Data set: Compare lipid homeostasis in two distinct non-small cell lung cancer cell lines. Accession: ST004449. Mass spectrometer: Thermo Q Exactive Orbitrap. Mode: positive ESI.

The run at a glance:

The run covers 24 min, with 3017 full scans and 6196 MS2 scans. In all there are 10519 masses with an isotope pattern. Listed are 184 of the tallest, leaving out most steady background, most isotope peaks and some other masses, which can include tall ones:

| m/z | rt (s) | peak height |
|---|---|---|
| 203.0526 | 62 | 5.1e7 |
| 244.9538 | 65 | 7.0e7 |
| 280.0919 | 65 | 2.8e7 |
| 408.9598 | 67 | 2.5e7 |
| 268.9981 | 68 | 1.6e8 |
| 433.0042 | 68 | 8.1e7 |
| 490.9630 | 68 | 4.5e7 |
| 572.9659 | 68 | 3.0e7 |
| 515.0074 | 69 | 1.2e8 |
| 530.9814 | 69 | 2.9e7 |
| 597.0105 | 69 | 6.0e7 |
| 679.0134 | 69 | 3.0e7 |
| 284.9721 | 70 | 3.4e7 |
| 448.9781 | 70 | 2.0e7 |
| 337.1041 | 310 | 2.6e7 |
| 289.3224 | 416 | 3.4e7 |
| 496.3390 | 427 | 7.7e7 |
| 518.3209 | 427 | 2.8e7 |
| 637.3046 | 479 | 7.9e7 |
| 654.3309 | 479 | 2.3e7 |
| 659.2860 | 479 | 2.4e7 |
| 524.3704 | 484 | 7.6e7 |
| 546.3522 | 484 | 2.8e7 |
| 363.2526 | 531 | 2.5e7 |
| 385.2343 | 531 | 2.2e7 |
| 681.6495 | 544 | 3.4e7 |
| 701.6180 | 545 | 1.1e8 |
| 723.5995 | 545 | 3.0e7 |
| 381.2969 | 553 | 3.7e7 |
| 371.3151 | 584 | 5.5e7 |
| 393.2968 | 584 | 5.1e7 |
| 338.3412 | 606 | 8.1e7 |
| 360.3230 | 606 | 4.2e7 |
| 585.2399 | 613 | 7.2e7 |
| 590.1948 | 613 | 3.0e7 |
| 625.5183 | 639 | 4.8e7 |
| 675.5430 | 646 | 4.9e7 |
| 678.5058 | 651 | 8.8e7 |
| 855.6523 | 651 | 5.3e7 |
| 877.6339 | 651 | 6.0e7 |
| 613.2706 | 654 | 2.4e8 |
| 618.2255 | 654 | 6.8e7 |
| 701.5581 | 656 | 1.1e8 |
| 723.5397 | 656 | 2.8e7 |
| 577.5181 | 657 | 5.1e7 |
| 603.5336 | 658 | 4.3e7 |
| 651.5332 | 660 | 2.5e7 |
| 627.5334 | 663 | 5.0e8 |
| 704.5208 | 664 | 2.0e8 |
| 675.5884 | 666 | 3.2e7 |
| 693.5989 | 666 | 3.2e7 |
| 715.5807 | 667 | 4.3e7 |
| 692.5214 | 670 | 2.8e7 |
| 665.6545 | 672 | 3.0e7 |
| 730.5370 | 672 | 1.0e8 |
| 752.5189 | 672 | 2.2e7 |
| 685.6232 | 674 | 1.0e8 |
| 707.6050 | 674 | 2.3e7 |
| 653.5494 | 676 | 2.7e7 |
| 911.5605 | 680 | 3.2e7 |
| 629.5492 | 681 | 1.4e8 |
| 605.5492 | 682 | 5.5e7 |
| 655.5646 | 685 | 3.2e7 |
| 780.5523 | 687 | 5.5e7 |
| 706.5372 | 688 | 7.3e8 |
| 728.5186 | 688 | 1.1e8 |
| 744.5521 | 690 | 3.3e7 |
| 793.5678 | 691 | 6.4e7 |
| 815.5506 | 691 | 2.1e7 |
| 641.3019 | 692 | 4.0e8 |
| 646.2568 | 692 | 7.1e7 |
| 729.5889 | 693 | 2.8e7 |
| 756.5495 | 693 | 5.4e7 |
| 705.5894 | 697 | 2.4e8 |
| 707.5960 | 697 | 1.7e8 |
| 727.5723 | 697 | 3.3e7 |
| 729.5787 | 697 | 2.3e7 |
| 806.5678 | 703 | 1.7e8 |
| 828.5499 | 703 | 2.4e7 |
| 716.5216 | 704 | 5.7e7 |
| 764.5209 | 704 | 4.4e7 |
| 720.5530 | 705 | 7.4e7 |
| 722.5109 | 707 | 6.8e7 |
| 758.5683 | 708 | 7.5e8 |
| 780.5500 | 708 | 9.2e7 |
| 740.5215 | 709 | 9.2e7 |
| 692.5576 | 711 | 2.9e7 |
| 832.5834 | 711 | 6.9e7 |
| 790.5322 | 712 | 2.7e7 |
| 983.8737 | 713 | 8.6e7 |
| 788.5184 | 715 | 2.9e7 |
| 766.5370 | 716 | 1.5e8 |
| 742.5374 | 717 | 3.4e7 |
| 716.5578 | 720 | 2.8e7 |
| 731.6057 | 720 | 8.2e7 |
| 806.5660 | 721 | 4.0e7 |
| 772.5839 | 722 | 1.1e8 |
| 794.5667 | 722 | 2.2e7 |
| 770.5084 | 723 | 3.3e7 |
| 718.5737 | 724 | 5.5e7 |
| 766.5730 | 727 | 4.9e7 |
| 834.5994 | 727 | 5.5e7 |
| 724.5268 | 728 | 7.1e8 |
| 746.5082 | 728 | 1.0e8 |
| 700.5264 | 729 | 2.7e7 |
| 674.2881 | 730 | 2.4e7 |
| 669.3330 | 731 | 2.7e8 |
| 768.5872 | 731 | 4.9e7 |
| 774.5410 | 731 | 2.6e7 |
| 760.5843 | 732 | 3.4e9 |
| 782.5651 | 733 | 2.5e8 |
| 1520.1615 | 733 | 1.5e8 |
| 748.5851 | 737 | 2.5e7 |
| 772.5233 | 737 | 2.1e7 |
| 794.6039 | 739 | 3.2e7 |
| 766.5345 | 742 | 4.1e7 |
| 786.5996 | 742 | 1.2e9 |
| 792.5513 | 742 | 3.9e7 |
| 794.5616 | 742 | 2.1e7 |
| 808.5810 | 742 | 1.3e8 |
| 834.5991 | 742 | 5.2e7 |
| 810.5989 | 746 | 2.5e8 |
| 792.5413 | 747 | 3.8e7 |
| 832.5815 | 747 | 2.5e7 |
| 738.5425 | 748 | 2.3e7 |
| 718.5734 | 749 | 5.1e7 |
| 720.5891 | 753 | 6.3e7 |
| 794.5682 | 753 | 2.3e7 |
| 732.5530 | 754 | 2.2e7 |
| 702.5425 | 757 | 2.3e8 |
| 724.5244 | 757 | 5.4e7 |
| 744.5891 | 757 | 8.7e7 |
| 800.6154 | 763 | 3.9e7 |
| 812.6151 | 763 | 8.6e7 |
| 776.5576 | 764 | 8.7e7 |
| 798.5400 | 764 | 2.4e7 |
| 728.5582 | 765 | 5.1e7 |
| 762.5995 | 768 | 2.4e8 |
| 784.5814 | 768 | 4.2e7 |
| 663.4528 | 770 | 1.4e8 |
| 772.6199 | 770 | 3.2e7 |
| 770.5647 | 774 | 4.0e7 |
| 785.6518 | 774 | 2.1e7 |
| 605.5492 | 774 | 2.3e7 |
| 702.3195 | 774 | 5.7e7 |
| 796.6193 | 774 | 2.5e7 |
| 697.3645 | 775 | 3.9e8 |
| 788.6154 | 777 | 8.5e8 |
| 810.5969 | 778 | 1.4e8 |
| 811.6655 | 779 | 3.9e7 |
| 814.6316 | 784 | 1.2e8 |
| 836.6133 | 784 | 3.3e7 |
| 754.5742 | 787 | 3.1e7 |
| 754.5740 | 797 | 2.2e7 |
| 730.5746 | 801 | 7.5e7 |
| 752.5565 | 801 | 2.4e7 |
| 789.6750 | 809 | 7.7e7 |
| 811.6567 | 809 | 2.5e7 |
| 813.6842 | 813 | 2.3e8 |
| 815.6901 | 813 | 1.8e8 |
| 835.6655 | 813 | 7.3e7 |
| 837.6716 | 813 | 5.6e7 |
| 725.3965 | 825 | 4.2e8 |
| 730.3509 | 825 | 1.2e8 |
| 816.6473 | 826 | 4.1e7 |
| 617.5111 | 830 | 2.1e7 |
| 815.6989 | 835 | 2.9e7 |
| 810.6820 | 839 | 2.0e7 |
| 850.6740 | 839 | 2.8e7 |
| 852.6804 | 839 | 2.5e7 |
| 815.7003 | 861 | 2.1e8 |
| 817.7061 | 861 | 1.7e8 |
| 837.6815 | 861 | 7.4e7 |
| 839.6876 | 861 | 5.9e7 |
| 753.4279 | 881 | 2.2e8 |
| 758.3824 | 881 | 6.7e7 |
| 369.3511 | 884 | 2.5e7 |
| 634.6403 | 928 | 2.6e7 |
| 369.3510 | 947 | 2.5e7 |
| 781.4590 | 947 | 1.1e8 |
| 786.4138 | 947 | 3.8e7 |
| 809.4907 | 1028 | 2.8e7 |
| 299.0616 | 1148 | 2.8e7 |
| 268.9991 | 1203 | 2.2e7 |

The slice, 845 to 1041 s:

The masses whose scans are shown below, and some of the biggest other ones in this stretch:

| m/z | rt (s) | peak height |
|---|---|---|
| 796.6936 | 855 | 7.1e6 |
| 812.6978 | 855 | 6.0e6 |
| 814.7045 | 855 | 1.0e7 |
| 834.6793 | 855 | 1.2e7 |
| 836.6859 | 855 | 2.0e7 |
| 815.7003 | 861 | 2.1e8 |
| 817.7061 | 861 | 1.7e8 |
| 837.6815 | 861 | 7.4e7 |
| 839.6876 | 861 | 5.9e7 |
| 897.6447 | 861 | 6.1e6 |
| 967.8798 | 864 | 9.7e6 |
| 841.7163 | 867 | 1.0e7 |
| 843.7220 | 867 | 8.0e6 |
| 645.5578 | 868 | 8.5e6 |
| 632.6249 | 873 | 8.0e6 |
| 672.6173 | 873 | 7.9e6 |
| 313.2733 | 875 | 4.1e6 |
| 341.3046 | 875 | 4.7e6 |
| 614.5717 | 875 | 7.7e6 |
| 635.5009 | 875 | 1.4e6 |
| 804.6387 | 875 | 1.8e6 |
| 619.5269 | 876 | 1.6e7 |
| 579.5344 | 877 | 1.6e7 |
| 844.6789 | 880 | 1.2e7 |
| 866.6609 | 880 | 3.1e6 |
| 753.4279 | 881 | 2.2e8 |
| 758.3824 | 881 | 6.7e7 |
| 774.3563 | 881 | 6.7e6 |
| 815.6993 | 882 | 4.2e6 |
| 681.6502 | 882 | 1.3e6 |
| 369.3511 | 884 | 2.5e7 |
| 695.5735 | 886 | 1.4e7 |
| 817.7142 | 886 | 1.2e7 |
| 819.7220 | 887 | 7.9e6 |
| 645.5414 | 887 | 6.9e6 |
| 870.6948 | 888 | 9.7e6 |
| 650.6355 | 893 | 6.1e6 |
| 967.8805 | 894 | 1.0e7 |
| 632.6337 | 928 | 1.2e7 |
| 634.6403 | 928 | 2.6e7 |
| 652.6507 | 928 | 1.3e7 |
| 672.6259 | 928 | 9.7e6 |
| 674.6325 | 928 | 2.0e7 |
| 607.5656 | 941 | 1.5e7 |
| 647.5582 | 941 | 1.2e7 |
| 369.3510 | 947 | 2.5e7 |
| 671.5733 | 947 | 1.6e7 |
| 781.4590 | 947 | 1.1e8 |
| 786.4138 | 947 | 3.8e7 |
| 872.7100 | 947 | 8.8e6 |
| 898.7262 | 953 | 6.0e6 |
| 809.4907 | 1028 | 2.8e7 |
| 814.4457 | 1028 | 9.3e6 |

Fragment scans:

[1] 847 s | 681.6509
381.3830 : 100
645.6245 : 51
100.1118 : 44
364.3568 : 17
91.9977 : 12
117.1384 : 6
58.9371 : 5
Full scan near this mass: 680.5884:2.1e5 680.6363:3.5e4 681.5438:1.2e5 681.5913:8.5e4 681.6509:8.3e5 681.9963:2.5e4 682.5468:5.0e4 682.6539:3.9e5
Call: Ion C42H85N2O4+, likely [M+H]+ of C42H84N2O4; structure open. (p = 0.99).
Assigned peaks:
  m/z 381.3830 C24H49N2O+
  m/z 364.3568 C24H46NO+
  m/z 117.1384 C6H17N2+
  m/z 100.1118 C6H14N+
  m/z 91.9977 CH2NO4+

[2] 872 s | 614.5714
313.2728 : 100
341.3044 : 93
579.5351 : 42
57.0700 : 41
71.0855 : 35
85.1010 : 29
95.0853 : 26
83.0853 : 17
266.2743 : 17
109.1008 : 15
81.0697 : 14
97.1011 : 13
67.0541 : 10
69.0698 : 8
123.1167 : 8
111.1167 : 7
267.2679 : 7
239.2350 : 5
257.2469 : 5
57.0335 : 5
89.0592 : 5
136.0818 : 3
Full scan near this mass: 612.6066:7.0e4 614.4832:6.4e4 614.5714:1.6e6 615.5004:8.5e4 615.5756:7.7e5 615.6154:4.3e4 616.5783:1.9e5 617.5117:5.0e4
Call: [M+NH4]+ of DG 16:0_18:0, C37H72O5 (rule-based lipid annotation).
Assigned peaks:
  m/z 579.5351 C37H71O4+ (loss of H2O + NH3)
  m/z 341.3044 C21H41O3+
  m/z 313.2728 C19H37O3+
  m/z 267.2679 C18H35O+
  m/z 257.2469 C16H33O2+
  m/z 123.1167 C9H15+
  m/z 111.1167 C8H15+
  m/z 109.1008 C8H13+
  m/z 97.1011 C7H13+
  m/z 95.0853 C7H11+
  m/z 85.1010 C6H13+
  m/z 83.0853 C6H11+
  m/z 81.0697 C6H9+
  m/z 71.0855 C5H11+
  m/z 69.0698 C5H9+
  m/z 67.0541 C5H7+
  m/z 57.0700 C4H9+
  m/z 57.0335 C3H5O+

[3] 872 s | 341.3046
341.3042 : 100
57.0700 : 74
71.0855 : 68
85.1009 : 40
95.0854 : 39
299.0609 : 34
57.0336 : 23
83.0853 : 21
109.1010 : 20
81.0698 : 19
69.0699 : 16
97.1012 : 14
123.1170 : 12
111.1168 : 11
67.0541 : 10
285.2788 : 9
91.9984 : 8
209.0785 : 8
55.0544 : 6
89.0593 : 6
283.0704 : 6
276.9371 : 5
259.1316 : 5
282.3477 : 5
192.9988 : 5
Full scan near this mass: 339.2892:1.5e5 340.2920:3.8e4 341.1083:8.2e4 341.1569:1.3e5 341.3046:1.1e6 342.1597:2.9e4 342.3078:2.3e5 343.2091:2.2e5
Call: Comes out with scan 2, whose fragments include this mass, so it may be a piece broken off in the ion source. From this scan alone: [M+H-H2O]+ of MG 18:0, C21H42O4. (p = 0.90).
Assigned peaks:
  m/z 341.3042 precursor
  m/z 285.2788 C18H37O2+ (loss of C3H4O)
  m/z 123.1170 C9H15+
  m/z 111.1168 C8H15+
  m/z 109.1010 C8H13+
  m/z 97.1012 C7H13+
  m/z 95.0854 C7H11+
  m/z 85.1009 C6H13+
  m/z 83.0853 C6H11+
  m/z 81.0698 C6H9+
  m/z 71.0855 C5H11+
  m/z 69.0699 C5H9+
  m/z 67.0541 C5H7+
  m/z 57.0700 C4H9+
  m/z 57.0336 C3H5O+
  m/z 55.0544 C4H7+

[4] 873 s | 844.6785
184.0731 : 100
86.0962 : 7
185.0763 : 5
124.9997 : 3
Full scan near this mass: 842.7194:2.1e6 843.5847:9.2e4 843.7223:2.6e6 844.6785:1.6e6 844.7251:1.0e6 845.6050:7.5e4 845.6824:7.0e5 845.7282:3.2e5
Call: [M+H]+ of PC 40:1, C48H94NO8P (rule-based lipid annotation). Sum composition; the individual chains are not resolved.
Assigned peaks:
  m/z 184.0731 C5H15NO4P+
  m/z 86.0962 C5H12N+

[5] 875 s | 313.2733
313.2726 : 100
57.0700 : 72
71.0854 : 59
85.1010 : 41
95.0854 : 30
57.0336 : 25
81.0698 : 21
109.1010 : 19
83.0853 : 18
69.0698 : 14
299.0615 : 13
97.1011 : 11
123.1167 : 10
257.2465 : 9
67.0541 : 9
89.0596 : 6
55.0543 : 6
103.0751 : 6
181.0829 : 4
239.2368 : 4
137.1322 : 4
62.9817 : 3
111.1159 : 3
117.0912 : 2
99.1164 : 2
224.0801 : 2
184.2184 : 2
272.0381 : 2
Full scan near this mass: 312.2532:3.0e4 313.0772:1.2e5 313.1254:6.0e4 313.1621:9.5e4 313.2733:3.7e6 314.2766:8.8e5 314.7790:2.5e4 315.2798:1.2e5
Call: Elutes with scan 2, whose fragments include this mass, so it may be a piece formed before the scan. Without that clue: Composition C19H37O3+; not identified further. (p = 1.00). Likely class: Glycerolipids.
Assigned peaks:
  m/z 313.2726 precursor
  m/z 257.2465 C16H33O2+ (loss of C3H4O)
  m/z 239.2368 C16H31O+ (loss of C3H6O2)
  m/z 137.1322 C10H17+ (loss of C9H20O3)
  m/z 123.1167 C9H15+ (loss of C10H22O3)
  m/z 109.1010 C8H13+
  m/z 103.0751 C5H11O2+
  m/z 97.1011 C7H13+
  m/z 95.0854 C7H11+
  m/z 85.1010 C6H13+
  m/z 83.0853 C6H11+
  m/z 81.0698 C6H9+
  m/z 71.0854 C5H11+
  m/z 69.0698 C5H9+
  m/z 67.0541 C5H7+
  m/z 57.0700 C4H9+
  m/z 57.0336 C3H5O+
  m/z 55.0543 C4H7+

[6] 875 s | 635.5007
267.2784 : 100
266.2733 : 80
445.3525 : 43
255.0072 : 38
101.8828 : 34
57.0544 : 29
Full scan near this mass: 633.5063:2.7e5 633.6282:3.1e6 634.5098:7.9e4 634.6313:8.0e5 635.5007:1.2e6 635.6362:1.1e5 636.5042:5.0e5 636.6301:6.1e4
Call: Elutes with scan 2, and together they fit one molecule, C37H72O5, as [M+NH4]+ there and [M+K]+ here. That would make the ion C37H72KO5+.

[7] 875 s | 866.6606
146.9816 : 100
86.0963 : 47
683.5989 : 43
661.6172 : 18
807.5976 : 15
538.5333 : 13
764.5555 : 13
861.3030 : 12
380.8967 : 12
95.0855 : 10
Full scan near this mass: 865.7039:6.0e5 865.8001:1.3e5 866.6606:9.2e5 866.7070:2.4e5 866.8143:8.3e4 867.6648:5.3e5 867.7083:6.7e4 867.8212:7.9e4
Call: Comes out with scan 4, and together they fit one molecule, C48H94NO8P, as [M+H]+ there and [M+Na]+ here. [M+Na]+ of PC 40:1, C48H94NO8P. This ion alone may not settle the call. (p = 0.93).
Assigned peaks:
  m/z 764.5555 C42H80NNaO7P+ (loss of C6H14O)
  m/z 146.9816 C2H5NaO4P+
  m/z 95.0855 C7H11+
  m/z 86.0963 C5H12N+

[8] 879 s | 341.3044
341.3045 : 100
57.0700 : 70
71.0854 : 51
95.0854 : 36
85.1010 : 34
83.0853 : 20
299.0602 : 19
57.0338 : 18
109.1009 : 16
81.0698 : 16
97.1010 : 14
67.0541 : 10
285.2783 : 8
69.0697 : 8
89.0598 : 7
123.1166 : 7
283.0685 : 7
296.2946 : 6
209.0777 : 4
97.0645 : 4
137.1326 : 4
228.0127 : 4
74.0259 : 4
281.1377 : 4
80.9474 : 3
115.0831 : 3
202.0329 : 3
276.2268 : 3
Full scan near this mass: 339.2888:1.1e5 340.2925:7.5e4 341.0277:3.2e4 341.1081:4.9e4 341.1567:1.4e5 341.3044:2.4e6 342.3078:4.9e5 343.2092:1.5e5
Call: Elutes with scan 2, which has this ion among its fragments, so it may be a piece broken off in the ion source. From this scan alone: Composition C21H41O3+; not identified further. Possibly formed in the source. (p = 1.00).
Assigned peaks:
  m/z 341.3045 precursor
  m/z 285.2783 C18H37O2+ (loss of C3H4O)
  m/z 137.1326 C10H17+
  m/z 123.1166 C9H15+
  m/z 109.1009 C8H13+
  m/z 97.1010 C7H13+
  m/z 97.0645 C6H9O+
  m/z 95.0854 C7H11+
  m/z 85.1010 C6H13+
  m/z 83.0853 C6H11+
  m/z 81.0698 C6H9+
  m/z 71.0854 C5H11+
  m/z 69.0697 C5H9+
  m/z 67.0541 C5H7+
  m/z 57.0700 C4H9+
  m/z 57.0338 C3H5O+

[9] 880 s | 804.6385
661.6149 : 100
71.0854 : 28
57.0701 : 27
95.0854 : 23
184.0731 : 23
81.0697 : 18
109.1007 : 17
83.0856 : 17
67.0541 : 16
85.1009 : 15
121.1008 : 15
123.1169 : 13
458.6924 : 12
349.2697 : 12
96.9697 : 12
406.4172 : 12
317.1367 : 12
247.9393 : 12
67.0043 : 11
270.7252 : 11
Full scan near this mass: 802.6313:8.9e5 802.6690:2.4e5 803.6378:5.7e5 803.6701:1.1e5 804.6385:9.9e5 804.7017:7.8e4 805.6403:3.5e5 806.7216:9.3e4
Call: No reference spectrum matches. No formula scored well. Fragments with one fitting formula: 123.1169 C9H15+, 121.1008 C9H13+, 109.1007 C8H13+, 95.0854 C7H11+, 85.1009 C6H13+, 83.0856 C6H11+, 81.0697 C6H9+, 71.0854 C5H11+, 67.0541 C5H7+, 57.0701 C4H9+.

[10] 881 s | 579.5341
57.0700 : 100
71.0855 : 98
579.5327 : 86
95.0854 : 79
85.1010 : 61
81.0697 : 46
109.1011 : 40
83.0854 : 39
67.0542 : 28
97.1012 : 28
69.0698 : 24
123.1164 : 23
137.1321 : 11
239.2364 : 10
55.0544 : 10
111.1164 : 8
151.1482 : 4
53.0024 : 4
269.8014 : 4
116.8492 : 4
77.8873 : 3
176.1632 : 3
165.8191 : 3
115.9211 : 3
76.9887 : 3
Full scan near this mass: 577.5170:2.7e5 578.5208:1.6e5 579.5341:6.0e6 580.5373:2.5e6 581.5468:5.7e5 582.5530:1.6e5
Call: Appears at about the same time as scan 2, and the two masses fit one molecule, C37H72O5, as [M+NH4]+ there and [M+H-H2O]+ here. So this ion is probably C37H71O4+.
Assigned peaks:
  m/z 579.5327 precursor
  m/z 239.2364 C16H31O+
  m/z 151.1482 C11H19+
  m/z 137.1321 C10H17+
  m/z 123.1164 C9H15+
  m/z 111.1164 C8H15+
  m/z 109.1011 C8H13+
  m/z 97.1012 C7H13+
  m/z 95.0854 C7H11+
  m/z 85.1010 C6H13+
  m/z 83.0854 C6H11+
  m/z 81.0697 C6H9+
  m/z 71.0855 C5H11+
  m/z 69.0698 C5H9+
  m/z 67.0542 C5H7+
  m/z 57.0700 C4H9+
  m/z 55.0544 C4H7+

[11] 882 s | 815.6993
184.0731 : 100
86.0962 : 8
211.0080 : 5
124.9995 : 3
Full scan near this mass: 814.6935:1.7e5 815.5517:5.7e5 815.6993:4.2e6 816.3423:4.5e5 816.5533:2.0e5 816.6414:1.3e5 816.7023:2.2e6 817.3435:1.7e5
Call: Lipid: SM 42:1;O2 (C47H95N2O6P, [M+H]+).
Assigned peaks:
  m/z 184.0731 C5H15NO4P+
  m/z 86.0962 C5H12N+

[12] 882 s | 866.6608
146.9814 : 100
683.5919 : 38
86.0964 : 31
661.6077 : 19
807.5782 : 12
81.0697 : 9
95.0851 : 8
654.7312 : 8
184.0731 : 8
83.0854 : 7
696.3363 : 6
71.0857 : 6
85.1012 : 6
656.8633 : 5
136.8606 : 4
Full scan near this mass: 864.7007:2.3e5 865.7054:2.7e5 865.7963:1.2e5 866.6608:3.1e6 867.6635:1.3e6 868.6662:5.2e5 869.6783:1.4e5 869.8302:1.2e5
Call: Appears at about the same time as scan 4, and the two masses fit one molecule, C48H94NO8P, as [M+H]+ there and [M+Na]+ here. Probably PC 40:1, C48H94NO8P, as [M+Na]+. This ion alone may not settle the call. (p = 0.82).
Assigned peaks:
  m/z 683.5919 C43H80NaO4+ (loss of C5H14NO4P)
  m/z 661.6077 C41H82NaO4+
  m/z 146.9814 C2H5NaO4P+
  m/z 95.0851 C7H11+
  m/z 86.0964 C5H12N+
  m/z 85.1012 C6H13+
  m/z 83.0854 C6H11+
  m/z 81.0697 C6H9+
  m/z 71.0857 C5H11+

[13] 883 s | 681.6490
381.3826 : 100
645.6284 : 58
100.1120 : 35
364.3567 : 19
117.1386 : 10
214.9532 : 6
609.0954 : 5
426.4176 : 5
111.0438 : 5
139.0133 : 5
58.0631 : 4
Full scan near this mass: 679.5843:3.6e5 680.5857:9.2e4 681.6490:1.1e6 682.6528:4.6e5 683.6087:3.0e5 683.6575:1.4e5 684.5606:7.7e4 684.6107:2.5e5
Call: Ion C42H85N2O4+, likely [M+H]+ of C42H84N2O4; structure open. (p = 0.98).
Assigned peaks:
  m/z 645.6284 C42H81N2O2+ (loss of 2 H2O)
  m/z 381.3826 C24H49N2O+
  m/z 364.3567 C24H46NO+
  m/z 117.1386 C6H17N2+
  m/z 111.0438 C6H7O2+
  m/z 100.1120 C6H14N+

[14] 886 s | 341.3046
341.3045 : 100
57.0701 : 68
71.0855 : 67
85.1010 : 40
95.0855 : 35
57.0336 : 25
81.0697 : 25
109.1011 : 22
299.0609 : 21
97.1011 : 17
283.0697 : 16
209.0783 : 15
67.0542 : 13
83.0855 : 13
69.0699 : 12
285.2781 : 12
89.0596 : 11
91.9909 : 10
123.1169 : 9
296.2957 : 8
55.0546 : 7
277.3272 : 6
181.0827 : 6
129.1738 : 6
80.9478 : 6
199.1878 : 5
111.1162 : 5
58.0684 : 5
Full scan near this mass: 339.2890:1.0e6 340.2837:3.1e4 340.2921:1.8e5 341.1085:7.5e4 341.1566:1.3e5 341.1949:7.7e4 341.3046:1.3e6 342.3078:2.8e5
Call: This mass peaks at the same time as that of scan 2, whose fragments include this mass, so it may be a piece formed before the scan. Going by this scan only: Composition C21H41O3+; not identified further. Possibly formed in the source. (p = 1.00).
Assigned peaks:
  m/z 341.3045 precursor
  m/z 285.2781 C18H37O2+ (loss of C3H4O)
  m/z 123.1169 C9H15+
  m/z 111.1162 C8H15+
  m/z 109.1011 C8H13+
  m/z 97.1011 C7H13+
  m/z 95.0855 C7H11+
  m/z 85.1010 C6H13+
  m/z 83.0855 C6H11+
  m/z 81.0697 C6H9+
  m/z 71.0855 C5H11+
  m/z 69.0699 C5H9+
  m/z 67.0542 C5H7+
  m/z 57.0701 C4H9+
  m/z 57.0336 C3H5O+
  m/z 55.0546 C4H7+

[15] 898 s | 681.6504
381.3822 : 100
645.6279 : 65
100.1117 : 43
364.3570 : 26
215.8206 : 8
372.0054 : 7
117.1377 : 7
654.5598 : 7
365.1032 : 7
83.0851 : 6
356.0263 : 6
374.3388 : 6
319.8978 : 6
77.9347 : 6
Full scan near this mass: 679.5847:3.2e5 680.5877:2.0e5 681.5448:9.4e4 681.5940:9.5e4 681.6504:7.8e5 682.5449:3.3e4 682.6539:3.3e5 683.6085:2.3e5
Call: Ion C42H85N2O4+, likely [M+H]+ of C42H84N2O4; structure open. (p = 0.98).
Assigned peaks:
  m/z 645.6279 C42H81N2O2+ (loss of 2 H2O)
  m/z 381.3822 C24H49N2O+
  m/z 364.3570 C24H46NO+
  m/z 117.1377 C6H17N2+
  m/z 100.1117 C6H14N+
  m/z 83.0851 C6H11+

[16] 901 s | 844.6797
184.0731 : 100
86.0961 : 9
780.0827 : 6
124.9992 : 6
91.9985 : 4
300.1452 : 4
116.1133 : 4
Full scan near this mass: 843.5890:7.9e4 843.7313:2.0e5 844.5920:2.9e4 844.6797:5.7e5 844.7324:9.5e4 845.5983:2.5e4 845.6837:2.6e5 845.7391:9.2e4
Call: Fragments are those of a phosphatidylcholine. Mass fits PC 40:1, C48H94NO8P, as [M+H]+.
Assigned peaks:
  m/z 184.0731 C5H15NO4P+
  m/z 124.9992 C2H6O4P+
  m/z 91.9985 CH2NO4+
  m/z 86.0961 C5H12N+

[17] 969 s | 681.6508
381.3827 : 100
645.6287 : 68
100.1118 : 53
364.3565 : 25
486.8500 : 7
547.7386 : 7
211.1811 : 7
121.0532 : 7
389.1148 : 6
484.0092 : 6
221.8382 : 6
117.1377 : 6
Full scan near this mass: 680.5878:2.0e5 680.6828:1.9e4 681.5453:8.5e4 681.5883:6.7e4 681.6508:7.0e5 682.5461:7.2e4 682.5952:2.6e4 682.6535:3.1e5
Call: Ion C42H85N2O4+, likely [M+H]+ of C42H84N2O4; structure open. (p = 0.98).
Assigned peaks:
  m/z 645.6287 C42H81N2O2+ (loss of 2 H2O)
  m/z 381.3827 C24H49N2O+
  m/z 364.3565 C24H46NO+
  m/z 117.1377 C6H17N2+
  m/z 100.1118 C6H14N+

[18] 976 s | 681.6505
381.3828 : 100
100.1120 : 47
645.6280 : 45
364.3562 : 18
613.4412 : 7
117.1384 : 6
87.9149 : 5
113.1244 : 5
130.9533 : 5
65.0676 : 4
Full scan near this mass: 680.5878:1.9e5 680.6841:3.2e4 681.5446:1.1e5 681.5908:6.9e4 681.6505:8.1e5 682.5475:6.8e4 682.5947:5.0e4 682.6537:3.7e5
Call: Ion C42H85N2O4+, likely [M+H]+ of C42H84N2O4; structure open. (p = 0.99).
Assigned peaks:
  m/z 645.6280 C42H81N2O2+ (loss of 2 H2O)
  m/z 381.3828 C24H49N2O+
  m/z 364.3562 C24H46NO+
  m/z 117.1384 C6H17N2+
  m/z 100.1120 C6H14N+

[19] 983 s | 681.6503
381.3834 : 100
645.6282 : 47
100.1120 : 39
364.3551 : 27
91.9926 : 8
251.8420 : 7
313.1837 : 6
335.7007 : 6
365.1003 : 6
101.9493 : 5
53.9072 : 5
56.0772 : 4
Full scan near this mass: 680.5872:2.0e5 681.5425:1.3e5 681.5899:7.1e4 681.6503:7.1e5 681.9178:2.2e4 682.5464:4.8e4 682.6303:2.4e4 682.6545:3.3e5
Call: Ion C42H85N2O4+, likely [M+H]+ of C42H84N2O4; structure open. (p = 0.97).
Assigned peaks:
  m/z 645.6282 C42H81N2O2+ (loss of 2 H2O)
  m/z 381.3834 C24H49N2O+
  m/z 100.1120 C6H14N+

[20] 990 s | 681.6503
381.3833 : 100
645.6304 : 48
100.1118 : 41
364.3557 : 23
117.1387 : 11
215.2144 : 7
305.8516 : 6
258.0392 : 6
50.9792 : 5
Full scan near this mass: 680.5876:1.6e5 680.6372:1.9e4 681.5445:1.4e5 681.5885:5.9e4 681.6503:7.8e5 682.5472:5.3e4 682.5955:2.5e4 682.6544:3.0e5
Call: Ion C42H85N2O4+, likely [M+H]+ of C42H84N2O4; structure open. (p = 0.99). Likely class: Fatty Acyls.
Assigned peaks:
  m/z 645.6304 C42H81N2O2+ (loss of 2 H2O)
  m/z 381.3833 C24H49N2O+
  m/z 364.3557 C24H46NO+
  m/z 117.1387 C6H17N2+
  m/z 100.1118 C6H14N+

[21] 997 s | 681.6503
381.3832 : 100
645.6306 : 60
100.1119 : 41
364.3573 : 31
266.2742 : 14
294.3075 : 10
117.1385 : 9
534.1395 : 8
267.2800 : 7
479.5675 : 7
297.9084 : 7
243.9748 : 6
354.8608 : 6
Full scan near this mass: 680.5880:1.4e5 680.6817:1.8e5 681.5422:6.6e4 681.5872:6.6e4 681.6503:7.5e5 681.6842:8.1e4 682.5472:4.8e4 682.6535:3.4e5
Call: Ion C42H85N2O4+, likely [M+H]+ of C42H84N2O4; structure open. (p = 0.97). Likely class: Fatty Acyls.
Assigned peaks:
  m/z 645.6306 C42H81N2O2+ (loss of 2 H2O)
  m/z 381.3832 C24H49N2O+
  m/z 364.3573 C24H46NO+
  m/z 267.2800 C17H35N2+
  m/z 117.1385 C6H17N2+
  m/z 100.1119 C6H14N+

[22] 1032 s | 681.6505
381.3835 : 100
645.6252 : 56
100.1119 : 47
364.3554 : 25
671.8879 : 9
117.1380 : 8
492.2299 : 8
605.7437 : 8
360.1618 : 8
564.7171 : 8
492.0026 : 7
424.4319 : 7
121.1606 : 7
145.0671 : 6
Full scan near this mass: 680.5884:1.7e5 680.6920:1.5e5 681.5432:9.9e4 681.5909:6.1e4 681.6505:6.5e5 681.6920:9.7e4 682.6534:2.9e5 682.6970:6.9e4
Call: Ion C42H85N2O4+, likely [M+H]+ of C42H84N2O4; structure open. (p = 0.97).
Assigned peaks:
  m/z 381.3835 C24H49N2O+
  m/z 364.3554 C24H46NO+
  m/z 117.1380 C6H17N2+
  m/z 100.1119 C6H14N+

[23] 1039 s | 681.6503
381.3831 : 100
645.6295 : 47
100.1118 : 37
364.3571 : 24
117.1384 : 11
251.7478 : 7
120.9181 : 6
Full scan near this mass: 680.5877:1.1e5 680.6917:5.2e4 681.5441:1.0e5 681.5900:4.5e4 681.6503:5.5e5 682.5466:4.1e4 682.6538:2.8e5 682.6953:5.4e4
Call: Ion C42H85N2O4+, likely [M+H]+ of C42H84N2O4; structure open. (p = 0.99). Likely class: Fatty Acyls.
Assigned peaks:
  m/z 645.6295 C42H81N2O2+ (loss of 2 H2O)
  m/z 381.3831 C24H49N2O+
  m/z 364.3571 C24H46NO+
  m/z 117.1384 C6H17N2+
  m/z 100.1118 C6H14N+

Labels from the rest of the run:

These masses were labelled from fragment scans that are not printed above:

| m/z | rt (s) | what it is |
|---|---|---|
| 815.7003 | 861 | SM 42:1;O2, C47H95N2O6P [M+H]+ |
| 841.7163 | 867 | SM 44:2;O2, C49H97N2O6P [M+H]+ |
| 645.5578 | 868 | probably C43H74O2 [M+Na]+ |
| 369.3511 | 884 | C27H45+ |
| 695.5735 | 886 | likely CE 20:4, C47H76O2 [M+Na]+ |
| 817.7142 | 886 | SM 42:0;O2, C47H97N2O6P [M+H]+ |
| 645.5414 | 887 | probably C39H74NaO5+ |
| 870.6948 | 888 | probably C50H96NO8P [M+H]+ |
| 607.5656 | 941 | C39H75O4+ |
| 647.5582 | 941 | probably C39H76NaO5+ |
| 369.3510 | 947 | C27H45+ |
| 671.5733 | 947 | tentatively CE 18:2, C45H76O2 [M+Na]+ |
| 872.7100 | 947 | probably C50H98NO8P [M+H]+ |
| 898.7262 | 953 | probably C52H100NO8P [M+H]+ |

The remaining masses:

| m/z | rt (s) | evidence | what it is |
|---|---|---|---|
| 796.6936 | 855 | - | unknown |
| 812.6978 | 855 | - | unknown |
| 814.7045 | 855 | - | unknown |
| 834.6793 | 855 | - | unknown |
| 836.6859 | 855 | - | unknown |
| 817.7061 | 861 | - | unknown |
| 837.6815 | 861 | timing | probably [M+Na]+ of the molecule that gives 815.7003 (SM 42:1;O2) |
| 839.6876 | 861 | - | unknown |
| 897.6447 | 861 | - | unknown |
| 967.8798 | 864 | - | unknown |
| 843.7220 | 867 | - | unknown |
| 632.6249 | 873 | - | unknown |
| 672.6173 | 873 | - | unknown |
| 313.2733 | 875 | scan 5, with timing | C19H37O3+, probably an in-source fragment of the molecule that gives 614.5717 (DG 16:0_18:0) |
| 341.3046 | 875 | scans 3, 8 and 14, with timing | MG 18:0, C21H42O4 [M+H-H2O]+, though it may just be an in-source fragment of the molecule that gives 614.5717 (DG 16:0_18:0) |
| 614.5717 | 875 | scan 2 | DG 16:0_18:0, C37H72O5 [M+NH4]+ |
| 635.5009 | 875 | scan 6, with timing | probably [M+K]+ of the molecule that gives 614.5717 (DG 16:0_18:0) |
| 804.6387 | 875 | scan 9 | unknown |
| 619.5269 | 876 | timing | probably [M+Na]+ of the molecule that gives 614.5717 (DG 16:0_18:0) |
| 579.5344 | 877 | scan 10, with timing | probably [M+H-H2O]+ of the molecule that gives 614.5717 (DG 16:0_18:0) |
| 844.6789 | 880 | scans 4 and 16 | PC 40:1, C48H94NO8P [M+H]+ |
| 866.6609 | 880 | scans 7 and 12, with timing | probably [M+Na]+ of the molecule that gives 844.6789 (PC 40:1) |
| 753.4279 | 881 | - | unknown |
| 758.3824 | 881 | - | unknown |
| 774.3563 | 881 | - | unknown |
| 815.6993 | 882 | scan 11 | SM 42:1;O2, C47H95N2O6P [M+H]+ |
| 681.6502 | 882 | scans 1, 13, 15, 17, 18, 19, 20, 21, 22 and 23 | probably C42H84N2O4 [M+H]+ |
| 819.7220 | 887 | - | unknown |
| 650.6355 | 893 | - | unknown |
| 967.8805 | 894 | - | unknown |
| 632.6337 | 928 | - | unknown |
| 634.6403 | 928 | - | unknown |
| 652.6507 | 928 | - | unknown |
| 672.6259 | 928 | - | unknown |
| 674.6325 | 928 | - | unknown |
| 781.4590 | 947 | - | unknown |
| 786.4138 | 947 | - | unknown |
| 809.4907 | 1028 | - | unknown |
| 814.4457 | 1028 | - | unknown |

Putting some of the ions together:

- At 861 s, 2 masses probably come from one molecule, SM 42:1;O2 (C47H95N2O6P): 815.7003 [M+H]+ and 837.6815 [M+Na]+.
- At 875 s, 5 masses probably come from one molecule, DG 16:0_18:0 (C37H72O5): 614.5717 [M+NH4]+, 619.5269 [M+Na]+, 635.5009 [M+K]+, 579.5344 [M+H-H2O]+ and 313.2733 fragment.
- At 880 s, 2 masses probably come from one molecule, PC 40:1 (C48H94NO8P): 844.6789 [M+H]+ and 866.6609 [M+Na]+.